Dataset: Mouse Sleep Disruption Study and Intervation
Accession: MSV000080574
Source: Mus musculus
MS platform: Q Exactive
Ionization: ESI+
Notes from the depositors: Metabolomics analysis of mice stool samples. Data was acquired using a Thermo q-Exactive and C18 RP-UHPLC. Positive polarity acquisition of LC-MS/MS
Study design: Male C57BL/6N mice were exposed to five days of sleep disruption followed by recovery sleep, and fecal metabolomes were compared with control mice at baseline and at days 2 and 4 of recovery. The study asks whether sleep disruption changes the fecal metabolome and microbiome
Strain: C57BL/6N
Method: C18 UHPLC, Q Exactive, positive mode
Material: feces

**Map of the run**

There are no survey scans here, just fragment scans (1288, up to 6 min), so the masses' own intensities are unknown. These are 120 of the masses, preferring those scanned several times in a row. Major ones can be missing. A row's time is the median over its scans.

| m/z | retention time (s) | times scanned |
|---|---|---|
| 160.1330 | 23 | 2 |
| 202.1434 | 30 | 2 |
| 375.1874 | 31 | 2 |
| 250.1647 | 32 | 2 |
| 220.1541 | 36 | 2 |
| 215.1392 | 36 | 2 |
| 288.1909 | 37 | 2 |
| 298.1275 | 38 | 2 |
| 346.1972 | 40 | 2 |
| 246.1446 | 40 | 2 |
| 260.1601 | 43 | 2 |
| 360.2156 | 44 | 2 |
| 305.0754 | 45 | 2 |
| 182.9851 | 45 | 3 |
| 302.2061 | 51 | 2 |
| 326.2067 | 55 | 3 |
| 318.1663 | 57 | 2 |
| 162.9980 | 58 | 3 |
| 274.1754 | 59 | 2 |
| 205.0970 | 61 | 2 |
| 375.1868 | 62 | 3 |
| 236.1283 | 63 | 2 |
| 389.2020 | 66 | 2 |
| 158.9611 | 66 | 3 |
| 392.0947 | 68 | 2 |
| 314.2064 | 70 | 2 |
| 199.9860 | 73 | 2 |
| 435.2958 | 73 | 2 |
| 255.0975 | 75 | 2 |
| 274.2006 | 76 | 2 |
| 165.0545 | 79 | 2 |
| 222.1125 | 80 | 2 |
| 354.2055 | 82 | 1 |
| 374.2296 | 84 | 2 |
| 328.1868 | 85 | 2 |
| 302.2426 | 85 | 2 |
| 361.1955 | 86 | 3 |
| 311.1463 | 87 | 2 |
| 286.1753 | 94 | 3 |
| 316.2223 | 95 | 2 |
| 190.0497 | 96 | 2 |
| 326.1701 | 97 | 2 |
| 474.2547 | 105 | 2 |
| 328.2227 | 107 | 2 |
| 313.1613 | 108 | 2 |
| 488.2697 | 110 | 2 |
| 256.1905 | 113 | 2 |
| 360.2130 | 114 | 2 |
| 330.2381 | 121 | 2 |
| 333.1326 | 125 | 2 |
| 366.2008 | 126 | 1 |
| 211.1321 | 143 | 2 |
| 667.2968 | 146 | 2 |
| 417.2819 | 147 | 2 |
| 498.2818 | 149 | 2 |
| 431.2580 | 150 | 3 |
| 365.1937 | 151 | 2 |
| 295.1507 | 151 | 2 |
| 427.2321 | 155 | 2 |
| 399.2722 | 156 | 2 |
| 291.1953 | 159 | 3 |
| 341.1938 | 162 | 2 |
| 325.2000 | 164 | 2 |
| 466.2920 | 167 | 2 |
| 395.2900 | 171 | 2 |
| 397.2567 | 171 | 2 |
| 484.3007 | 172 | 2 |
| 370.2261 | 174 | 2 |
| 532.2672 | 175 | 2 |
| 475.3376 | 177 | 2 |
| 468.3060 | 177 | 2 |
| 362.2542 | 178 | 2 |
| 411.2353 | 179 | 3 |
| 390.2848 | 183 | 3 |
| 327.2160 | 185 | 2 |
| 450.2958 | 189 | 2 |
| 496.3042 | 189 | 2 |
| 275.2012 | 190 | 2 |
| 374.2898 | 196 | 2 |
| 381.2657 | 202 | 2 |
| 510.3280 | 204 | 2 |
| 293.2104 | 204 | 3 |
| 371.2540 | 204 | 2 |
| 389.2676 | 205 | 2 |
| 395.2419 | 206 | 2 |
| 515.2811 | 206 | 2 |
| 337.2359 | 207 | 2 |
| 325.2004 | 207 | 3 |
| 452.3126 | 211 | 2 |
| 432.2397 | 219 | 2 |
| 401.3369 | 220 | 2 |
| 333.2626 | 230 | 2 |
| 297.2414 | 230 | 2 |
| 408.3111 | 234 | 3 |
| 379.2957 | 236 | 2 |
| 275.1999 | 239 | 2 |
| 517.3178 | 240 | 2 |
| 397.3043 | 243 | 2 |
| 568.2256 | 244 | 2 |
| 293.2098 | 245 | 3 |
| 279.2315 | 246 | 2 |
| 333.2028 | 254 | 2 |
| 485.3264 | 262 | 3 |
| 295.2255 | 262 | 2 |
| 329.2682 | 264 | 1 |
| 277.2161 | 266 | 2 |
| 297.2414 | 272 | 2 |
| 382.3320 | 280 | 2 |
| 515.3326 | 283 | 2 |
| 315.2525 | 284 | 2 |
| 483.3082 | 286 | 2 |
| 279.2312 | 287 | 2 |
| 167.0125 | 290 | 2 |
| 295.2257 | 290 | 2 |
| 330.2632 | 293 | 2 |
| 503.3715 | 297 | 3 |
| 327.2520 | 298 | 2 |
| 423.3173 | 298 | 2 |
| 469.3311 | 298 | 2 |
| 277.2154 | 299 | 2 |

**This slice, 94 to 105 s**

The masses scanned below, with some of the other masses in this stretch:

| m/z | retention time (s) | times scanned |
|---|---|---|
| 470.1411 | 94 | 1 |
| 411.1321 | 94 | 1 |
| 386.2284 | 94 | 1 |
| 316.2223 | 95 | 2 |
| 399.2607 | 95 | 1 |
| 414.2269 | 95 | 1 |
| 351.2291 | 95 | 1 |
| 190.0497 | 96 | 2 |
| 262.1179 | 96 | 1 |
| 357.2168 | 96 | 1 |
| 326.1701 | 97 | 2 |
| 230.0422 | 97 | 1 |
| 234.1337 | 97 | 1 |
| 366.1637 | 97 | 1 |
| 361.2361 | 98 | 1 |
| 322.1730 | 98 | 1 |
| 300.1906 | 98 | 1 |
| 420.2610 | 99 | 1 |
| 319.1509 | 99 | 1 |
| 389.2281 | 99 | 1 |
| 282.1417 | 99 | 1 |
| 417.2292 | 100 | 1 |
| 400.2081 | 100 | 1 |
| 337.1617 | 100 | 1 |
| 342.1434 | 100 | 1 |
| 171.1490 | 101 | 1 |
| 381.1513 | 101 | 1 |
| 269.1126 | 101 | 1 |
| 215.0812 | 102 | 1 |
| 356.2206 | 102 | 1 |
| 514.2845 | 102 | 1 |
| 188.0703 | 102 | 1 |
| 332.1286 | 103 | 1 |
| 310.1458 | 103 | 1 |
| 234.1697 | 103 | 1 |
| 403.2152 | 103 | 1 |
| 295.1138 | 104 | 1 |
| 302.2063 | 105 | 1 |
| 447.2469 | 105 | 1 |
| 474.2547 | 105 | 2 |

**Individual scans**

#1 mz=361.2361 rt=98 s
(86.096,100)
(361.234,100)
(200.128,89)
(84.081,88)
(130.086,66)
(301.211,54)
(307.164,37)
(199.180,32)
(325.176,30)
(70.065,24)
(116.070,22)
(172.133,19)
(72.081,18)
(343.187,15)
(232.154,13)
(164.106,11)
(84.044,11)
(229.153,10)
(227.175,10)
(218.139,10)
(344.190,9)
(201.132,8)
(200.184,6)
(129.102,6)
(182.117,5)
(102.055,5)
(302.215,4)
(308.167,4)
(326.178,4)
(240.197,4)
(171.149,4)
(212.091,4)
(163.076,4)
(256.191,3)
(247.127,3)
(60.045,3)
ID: Ion C17H33N2O6+, likely [M+H]+ of C17H32N2O6; structure open. Estimated probability 0.80. Class: Carboxylic acids and derivatives.
Peak assignments: 70.065: C4H8N+ | 72.081: C4H10N+ | 84.044: C4H6NO+ | 84.081: C5H10N+ | 86.096: C5H12N+ | 102.055: C4H8NO2+ | 116.070: C5H10NO2+ | 129.102: C6H13N2O+ | 130.086: C6H12NO2+ | 164.106: C10H14NO+ | 172.133: C9H18NO2+ | 182.117: C10H16NO2+ | 199.180: C11H23N2O+ | 200.128: C10H18NO3+ | 218.139: C10H20NO4+ | 227.175: C12H23N2O2+ | 229.153: C11H21N2O3+ | 232.154: C11H22NO4+ | 301.211: C15H29N2O4+ (C2H4O2 lost) | 361.234: precursor

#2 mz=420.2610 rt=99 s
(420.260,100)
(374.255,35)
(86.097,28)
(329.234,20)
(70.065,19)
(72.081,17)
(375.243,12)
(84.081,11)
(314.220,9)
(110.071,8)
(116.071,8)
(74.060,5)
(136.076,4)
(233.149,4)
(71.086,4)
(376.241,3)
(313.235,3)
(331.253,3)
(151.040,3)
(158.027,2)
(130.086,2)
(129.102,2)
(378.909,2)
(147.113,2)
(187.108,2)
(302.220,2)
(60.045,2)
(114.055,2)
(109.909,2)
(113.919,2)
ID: Precursor loses CH2O2 to 374.255. Low-mass fragments fit 116.071 C5H10NO2+, 114.055 C5H8NO2+, 86.097 C5H12N+, 84.081 C5H10N+, 74.060 C3H8NO+, 72.081 C4H10N+, 71.086 C5H11+, 70.065 C4H8N+, 60.045 C2H6NO+. Commonly read as 86.097 (leucine or isoleucine immonium), 84.081 (lysine or pipecolate immonium), 70.065 (proline immonium), though other structures fit.

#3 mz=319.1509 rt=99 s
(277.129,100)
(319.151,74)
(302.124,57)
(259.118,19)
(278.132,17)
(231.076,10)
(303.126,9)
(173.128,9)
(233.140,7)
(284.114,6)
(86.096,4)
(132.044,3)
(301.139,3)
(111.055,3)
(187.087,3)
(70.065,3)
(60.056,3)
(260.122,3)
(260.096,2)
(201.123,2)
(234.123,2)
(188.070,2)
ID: Best ion formula, uncertain: C14H19N6O3+. Estimated probability 0.77.
Peak assignments: 231.076: C12H11N2O3+ (C2H8N4 lost) | 233.140: C12H17N4O+ (C2H2N2O2 lost) | 259.118: C13H15N4O2+ (CH4N2O lost) | 277.129: C13H17N4O3+ (CH2N2 lost) | 284.114: C14H14N5O2+ (H2O + NH3 lost) | 302.124: C14H16N5O3+ (NH3 lost) | 319.151: precursor

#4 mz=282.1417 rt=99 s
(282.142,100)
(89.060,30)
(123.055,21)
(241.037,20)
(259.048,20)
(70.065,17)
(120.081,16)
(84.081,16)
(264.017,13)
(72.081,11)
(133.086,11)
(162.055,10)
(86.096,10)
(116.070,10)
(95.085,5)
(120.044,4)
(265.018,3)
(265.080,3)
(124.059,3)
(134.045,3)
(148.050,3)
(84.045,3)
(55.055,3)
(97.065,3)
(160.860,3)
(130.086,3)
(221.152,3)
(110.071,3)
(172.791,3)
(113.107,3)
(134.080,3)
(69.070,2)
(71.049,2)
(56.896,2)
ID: Ion C11H21N3NaO4+, likely [M+Na]+ of C11H21N3O4; structure open. Estimated probability 0.90. Class: Carboxylic acids and derivatives. This ion alone may not settle the call.
Peak assignments: 55.055: C4H7+ | 69.070: C5H9+ | 70.065: C4H8N+ | 71.049: C4H7O+ | 72.081: C4H10N+ | 84.045: C4H6NO+ | 84.081: C5H10N+ | 86.096: C5H12N+ | 89.060: C4H9O2+ | 95.085: C7H11+ | 97.065: C6H9O+ | 110.071: C5H8N3+ | 113.107: C6H13N2+ | 116.070: C5H10NO2+ | 120.044: C7H6NO+ | 120.081: C8H10N+ | 123.055: C6H7N2O+ | 130.086: C6H12NO2+ | 133.086: C6H13O3+ | 134.045: C4H8NO4+ | 134.080: C5H12NO3+ | 148.050: C7H6N3O+ | 162.055: C9H8NO2+ | 282.142: precursor

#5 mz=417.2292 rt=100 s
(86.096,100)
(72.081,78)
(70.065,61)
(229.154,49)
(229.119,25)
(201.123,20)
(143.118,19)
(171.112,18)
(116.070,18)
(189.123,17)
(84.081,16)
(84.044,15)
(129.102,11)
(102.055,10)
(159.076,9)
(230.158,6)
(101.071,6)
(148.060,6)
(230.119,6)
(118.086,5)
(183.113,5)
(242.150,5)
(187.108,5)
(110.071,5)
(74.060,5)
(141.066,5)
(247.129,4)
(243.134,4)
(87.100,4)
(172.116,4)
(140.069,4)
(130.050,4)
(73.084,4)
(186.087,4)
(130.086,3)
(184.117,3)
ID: Low-mass fragments fit 118.086 C5H12NO2+, 116.070 C5H10NO2+, 102.055 C4H8NO2+, 101.071 C4H9N2O+, 86.096 C5H12N+, 84.081 C5H10N+, 84.044 C4H6NO+, 72.081 C4H10N+, 70.065 C4H8N+. Commonly read as 86.096 (leucine or isoleucine immonium), 84.081 (lysine or pipecolate immonium), 70.065 (proline immonium), though other structures fit.

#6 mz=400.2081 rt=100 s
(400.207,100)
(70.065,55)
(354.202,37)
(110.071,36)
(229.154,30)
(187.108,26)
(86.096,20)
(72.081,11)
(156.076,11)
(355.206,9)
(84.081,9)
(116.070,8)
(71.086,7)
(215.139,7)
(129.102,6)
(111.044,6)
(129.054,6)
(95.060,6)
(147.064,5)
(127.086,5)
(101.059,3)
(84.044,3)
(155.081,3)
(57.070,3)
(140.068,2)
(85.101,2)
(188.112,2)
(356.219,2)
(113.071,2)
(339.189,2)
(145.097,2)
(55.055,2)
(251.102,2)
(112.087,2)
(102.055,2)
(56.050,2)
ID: Ion C18H30N3O7+, likely [M+H]+ of C18H29N3O7; structure open. Estimated probability 0.74.
Peak assignments: 57.070: C4H9+ | 70.065: C4H8N+ | 71.086: C5H11+ | 72.081: C4H10N+ | 84.044: C4H6NO+ | 84.081: C5H10N+ | 85.101: C6H13+ | 86.096: C5H12N+ | 95.060: C5H7N2+ | 101.059: C5H9O2+ | 110.071: C5H8N3+ | 111.044: C6H7O2+ | 113.071: C5H9N2O+ | 116.070: C5H10NO2+ | 127.086: C6H11N2O+ | 129.054: C6H9O3+ | 129.102: C6H13N2O+ | 147.064: C6H11O4+ | 155.081: C7H11N2O2+ | 156.076: C6H10N3O2+ | 187.108: C8H15N2O3+ | 215.139: C10H19N2O3+ | 229.154: C11H21N2O3+ | 354.202: C17H28N3O5+ (CH2O2 lost) | 356.219: C17H30N3O5+ (CO2 lost) | 400.207: precursor

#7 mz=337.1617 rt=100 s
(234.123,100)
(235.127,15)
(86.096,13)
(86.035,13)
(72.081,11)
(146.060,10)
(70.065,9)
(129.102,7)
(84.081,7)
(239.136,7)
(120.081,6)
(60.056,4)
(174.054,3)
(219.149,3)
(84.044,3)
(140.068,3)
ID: Reads as metal adduct ion. Estimated probability 0.54.

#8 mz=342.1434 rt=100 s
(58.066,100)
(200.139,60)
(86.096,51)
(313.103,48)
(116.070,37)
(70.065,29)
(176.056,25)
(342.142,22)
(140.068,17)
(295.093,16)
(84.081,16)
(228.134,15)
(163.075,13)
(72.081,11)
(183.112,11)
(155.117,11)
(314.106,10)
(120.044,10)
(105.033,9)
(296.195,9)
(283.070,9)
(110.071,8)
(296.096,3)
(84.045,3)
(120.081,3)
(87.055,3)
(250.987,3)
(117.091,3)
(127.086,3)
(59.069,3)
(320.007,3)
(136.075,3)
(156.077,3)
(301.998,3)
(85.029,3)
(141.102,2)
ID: Best ion formula, uncertain: C13H25N3NaO4S+. This ion alone may not settle the call. Estimated probability 0.58.
Peak assignments: 58.066: C3H8N+ | 70.065: C4H8N+ | 72.081: C4H10N+ | 84.081: C5H10N+ | 86.096: C5H12N+ | 105.033: C7H5O+ | 110.071: C5H8N3+ | 116.070: C5H10NO2+ | 120.044: C7H6NO+ | 140.068: C5H11NNaO2+ | 155.117: C8H15N2O+ | 163.075: C10H11O2+ | 183.112: C9H15N2O2+ | 200.139: C9H18N3O2+ | 228.134: C10H18N3O3+ | 283.070: C10H16N2NaO4S+ (C3H9N lost) | 342.142: precursor

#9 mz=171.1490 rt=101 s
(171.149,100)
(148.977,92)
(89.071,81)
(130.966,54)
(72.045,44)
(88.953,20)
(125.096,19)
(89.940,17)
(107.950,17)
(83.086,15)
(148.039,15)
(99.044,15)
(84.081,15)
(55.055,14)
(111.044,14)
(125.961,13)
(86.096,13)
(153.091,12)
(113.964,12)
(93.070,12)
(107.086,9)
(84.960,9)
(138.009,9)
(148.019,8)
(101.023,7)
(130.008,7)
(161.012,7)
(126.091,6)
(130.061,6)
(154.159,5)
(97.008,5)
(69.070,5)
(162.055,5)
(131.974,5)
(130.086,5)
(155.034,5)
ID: Best ion formula, uncertain: C9H19N2O+.

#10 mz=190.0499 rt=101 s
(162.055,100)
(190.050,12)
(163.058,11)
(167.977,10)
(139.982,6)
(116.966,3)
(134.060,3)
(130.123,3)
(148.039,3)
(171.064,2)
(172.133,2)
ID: Tentatively Kynurenic acid, O=C(O)c1cc(=O)c2ccccc2[nH]1 (C10H7NO3, [M+H]+). Estimated probability 0.60. Class: Quinolines and derivatives.
Peak assignments: 162.055: C9H8NO2+ (CO lost) | 190.050: precursor
Ranked candidates for C10H7NO3 [M+H]+: Kynurenic acid, O=C(O)c1cc(=O)c2ccccc2[nH]1 60% | something else 40%

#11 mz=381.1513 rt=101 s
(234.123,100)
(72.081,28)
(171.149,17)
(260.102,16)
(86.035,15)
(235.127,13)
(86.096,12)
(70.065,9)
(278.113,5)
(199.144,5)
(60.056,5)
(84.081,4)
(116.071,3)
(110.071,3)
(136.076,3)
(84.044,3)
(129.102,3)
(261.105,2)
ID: Low-mass fragments fit 86.096 C5H12N+, 72.081 C4H10N+, 70.065 C4H8N+.

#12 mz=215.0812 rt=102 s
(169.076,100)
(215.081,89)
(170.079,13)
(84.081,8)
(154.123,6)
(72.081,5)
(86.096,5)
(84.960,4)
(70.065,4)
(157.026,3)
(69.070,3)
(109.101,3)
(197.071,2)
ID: Ion C12H11N2O2+, likely [M+H]+ of C12H10N2O2; structure open. Estimated probability 0.85.
Peak assignments: 169.076: C11H9N2+ (CH2O2 lost) | 215.081: precursor
Ranked candidates for C12H10N2O2 [M+H]+: 4,9-dihydro-3H-pyrido[3,4-b]indole-3-carboxylic acid, O=C(O)C1Cc2c([nH]c3ccccc23)C=N1 48% | something else 52%

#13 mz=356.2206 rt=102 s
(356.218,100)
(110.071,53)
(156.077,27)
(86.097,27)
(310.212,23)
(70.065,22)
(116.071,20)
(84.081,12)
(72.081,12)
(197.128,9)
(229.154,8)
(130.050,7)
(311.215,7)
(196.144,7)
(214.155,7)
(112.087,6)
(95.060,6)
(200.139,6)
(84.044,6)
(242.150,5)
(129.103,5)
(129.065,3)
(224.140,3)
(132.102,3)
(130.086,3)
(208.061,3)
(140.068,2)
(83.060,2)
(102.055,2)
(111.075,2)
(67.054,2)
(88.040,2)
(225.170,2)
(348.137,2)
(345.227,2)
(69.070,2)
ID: Best ion formula, uncertain: C17H30N3O5+. A better scan would help confirm this. Estimated probability 0.55.
Peak assignments: 70.065: C4H8N+ | 72.081: C4H10N+ | 84.044: C4H6NO+ | 84.081: C5H10N+ | 86.097: C5H12N+ | 95.060: C5H7N2+ | 110.071: C5H8N3+ | 112.087: C5H10N3+ | 116.071: C5H10NO2+ | 129.065: C5H9N2O2+ | 129.103: C6H13N2O+ | 130.050: C5H8NO3+ | 130.086: C6H12NO2+ | 132.102: C6H14NO2+ | 156.077: C6H10N3O2+ | 196.144: C10H18N3O+ | 197.128: C10H17N2O2+ | 200.139: C9H18N3O2+ | 214.155: C10H20N3O2+ | 224.140: C11H18N3O2+ | 229.154: C11H21N2O3+ | 242.150: C11H20N3O3+ | 310.212: C16H28N3O3+ (CH2O2 lost) | 356.218: precursor

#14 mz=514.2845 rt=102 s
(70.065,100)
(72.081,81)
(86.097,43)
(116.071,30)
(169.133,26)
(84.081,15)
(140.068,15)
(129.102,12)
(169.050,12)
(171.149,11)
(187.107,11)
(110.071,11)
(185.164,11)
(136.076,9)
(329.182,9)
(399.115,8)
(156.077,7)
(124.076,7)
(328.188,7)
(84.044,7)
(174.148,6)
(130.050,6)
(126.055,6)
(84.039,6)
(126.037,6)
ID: Low-mass fragments fit 130.050 C5H8NO3+, 116.071 C5H10NO2+, 86.097 C5H12N+, 84.081 C5H10N+, 84.044 C4H6NO+, 72.081 C4H10N+, 70.065 C4H8N+. Commonly read as 86.097 (leucine or isoleucine immonium), 70.065 (proline immonium), though other structures fit.

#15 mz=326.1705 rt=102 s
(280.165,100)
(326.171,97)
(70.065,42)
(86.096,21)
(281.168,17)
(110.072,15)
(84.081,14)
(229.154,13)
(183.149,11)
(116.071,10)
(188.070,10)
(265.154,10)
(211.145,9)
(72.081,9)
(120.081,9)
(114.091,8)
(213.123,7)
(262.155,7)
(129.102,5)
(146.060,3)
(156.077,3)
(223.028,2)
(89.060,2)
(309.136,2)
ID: Ion C15H24N3O5+, likely [M+H]+ of C15H23N3O5; structure open. Estimated probability 0.80.
Peak assignments: 70.065: C4H8N+ | 72.081: C4H10N+ | 84.081: C5H10N+ | 86.096: C5H12N+ | 110.072: C5H8N3+ | 114.091: C6H12NO+ | 116.071: C5H10NO2+ | 120.081: C8H10N+ | 129.102: C6H13N2O+ | 183.149: C10H19N2O+ | 211.145: C11H19N2O2+ | 213.123: C10H17N2O3+ | 229.154: C11H21N2O3+ (C4H3NO2 lost) | 262.155: C14H20N3O2+ (CH2O2 + H2O lost) | 265.154: C14H21N2O3+ (CH3NO2 lost) | 280.165: C14H22N3O3+ (CH2O2 lost) | 326.171: precursor

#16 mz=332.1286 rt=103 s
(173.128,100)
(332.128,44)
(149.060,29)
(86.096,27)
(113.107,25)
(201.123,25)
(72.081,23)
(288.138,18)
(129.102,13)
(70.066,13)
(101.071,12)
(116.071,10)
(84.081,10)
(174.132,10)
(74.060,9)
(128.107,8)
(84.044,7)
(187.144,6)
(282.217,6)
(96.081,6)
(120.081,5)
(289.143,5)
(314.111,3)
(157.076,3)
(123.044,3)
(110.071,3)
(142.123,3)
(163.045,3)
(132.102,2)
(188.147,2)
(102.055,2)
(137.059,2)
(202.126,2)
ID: Precursor loses CO2 to 288.138. Low-mass fragments fit 116.071 C5H10NO2+, 113.107 C6H13N2+, 101.071 C4H9N2O+, 96.081 C6H10N+, 86.096 C5H12N+, 84.081 C5H10N+, 84.044 C4H6NO+, 74.060 C3H8NO+, 72.081 C4H10N+, 70.066 C4H8N+. Commonly read as 86.096 (leucine or isoleucine immonium), though other structures fit.

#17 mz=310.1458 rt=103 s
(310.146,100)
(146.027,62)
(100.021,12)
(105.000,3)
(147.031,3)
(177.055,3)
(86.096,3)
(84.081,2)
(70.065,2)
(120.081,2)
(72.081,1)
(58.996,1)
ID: Candidate ion formulas, none certain: C16H24NO3S+, score 0.89. If right, neutral C16H23NO3S, [M+H]+. Under C16H24NO3S+: fragments: 177.055 C10H9O3+, 146.027 C5H8NO2S+, 105.000 C3H5O2S+, 100.021 C4H6NS+, 86.096 C5H12N+.

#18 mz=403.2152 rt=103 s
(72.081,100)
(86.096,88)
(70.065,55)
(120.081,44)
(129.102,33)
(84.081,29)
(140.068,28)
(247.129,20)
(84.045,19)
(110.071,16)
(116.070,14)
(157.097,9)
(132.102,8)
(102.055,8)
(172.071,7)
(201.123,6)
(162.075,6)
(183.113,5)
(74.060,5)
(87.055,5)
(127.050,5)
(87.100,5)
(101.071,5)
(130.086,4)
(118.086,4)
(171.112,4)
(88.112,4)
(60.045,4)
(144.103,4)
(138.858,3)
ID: Ion C17H31N4O7+, likely [M+H]+ of C17H30N4O7; structure open. A better scan would help confirm this. Estimated probability 0.74.
Peak assignments: 70.065: C4H8N+ | 72.081: C4H10N+ | 74.060: C3H8NO+ | 84.045: C4H6NO+ | 84.081: C5H10N+ | 86.096: C5H12N+ | 87.055: C3H7N2O+ | 101.071: C4H9N2O+ | 102.055: C4H8NO2+ | 110.071: C5H8N3+ | 116.070: C5H10NO2+ | 118.086: C5H12NO2+ | 120.081: C8H10N+ | 127.050: C5H7N2O2+ | 129.102: C6H13N2O+ | 130.086: C6H12NO2+ | 132.102: C6H14NO2+ | 157.097: C7H13N2O2+ | 162.075: C6H12NO4+ | 171.112: C8H15N2O2+ | 172.071: C6H10N3O3+ | 183.113: C9H15N2O2+ | 201.123: C9H17N2O3+ | 247.129: C10H19N2O5+

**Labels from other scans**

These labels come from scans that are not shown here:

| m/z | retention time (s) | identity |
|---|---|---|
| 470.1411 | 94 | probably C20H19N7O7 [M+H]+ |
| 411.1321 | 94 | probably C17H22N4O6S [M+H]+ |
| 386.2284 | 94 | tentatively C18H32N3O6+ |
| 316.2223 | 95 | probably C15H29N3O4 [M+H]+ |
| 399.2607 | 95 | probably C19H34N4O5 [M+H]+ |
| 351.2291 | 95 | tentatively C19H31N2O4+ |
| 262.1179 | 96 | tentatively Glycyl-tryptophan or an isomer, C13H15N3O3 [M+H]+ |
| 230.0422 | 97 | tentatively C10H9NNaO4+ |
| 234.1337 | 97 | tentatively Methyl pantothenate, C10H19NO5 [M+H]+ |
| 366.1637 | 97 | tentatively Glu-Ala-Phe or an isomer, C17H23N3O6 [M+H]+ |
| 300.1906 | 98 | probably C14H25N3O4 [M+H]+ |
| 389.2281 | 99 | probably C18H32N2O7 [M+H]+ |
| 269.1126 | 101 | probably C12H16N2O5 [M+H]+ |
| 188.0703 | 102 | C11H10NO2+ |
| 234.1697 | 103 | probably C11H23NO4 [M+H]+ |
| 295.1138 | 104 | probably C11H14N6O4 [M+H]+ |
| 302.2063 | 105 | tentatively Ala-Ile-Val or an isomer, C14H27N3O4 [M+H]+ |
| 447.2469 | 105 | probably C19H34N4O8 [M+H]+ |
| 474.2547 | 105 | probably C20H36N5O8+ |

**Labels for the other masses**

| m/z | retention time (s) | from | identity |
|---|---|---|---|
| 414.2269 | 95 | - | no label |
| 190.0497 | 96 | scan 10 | tentatively Kynurenic acid, C10H7NO3 [M+H]+ |
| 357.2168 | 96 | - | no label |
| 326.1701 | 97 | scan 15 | probably C15H23N3O5 [M+H]+ |
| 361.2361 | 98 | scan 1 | probably C17H32N2O6 [M+H]+ |
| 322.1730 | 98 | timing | probably [M+Na]+ of the molecule that gives 300.1906 (C14H25N3O4) |
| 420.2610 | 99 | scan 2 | no label |
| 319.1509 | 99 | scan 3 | tentatively C14H19N6O3+ |
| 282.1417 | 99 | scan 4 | probably C11H21N3O4 [M+Na]+ |
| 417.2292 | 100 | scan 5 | no label |
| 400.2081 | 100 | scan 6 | probably C18H29N3O7 [M+H]+ |
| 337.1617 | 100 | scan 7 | probably a metal adduct ion |
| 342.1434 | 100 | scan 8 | tentatively C13H25N3NaO4S+ |
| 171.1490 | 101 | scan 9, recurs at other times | tentatively C9H19N2O+ (perhaps background, or a peak's tail) |
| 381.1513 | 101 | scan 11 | no label |
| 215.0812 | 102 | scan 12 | probably C12H10N2O2 [M+H]+ |
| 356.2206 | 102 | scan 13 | tentatively C17H30N3O5+ |
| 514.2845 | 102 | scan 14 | no label |
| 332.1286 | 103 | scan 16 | no label |
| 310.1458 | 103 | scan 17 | no label |
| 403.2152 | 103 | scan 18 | probably C17H30N4O7 [M+H]+ |

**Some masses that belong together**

- At 98 s, 2 masses probably come from one molecule, C14H25N3O4: 300.1906 [M+H]+ and 322.1730 [M+Na]+.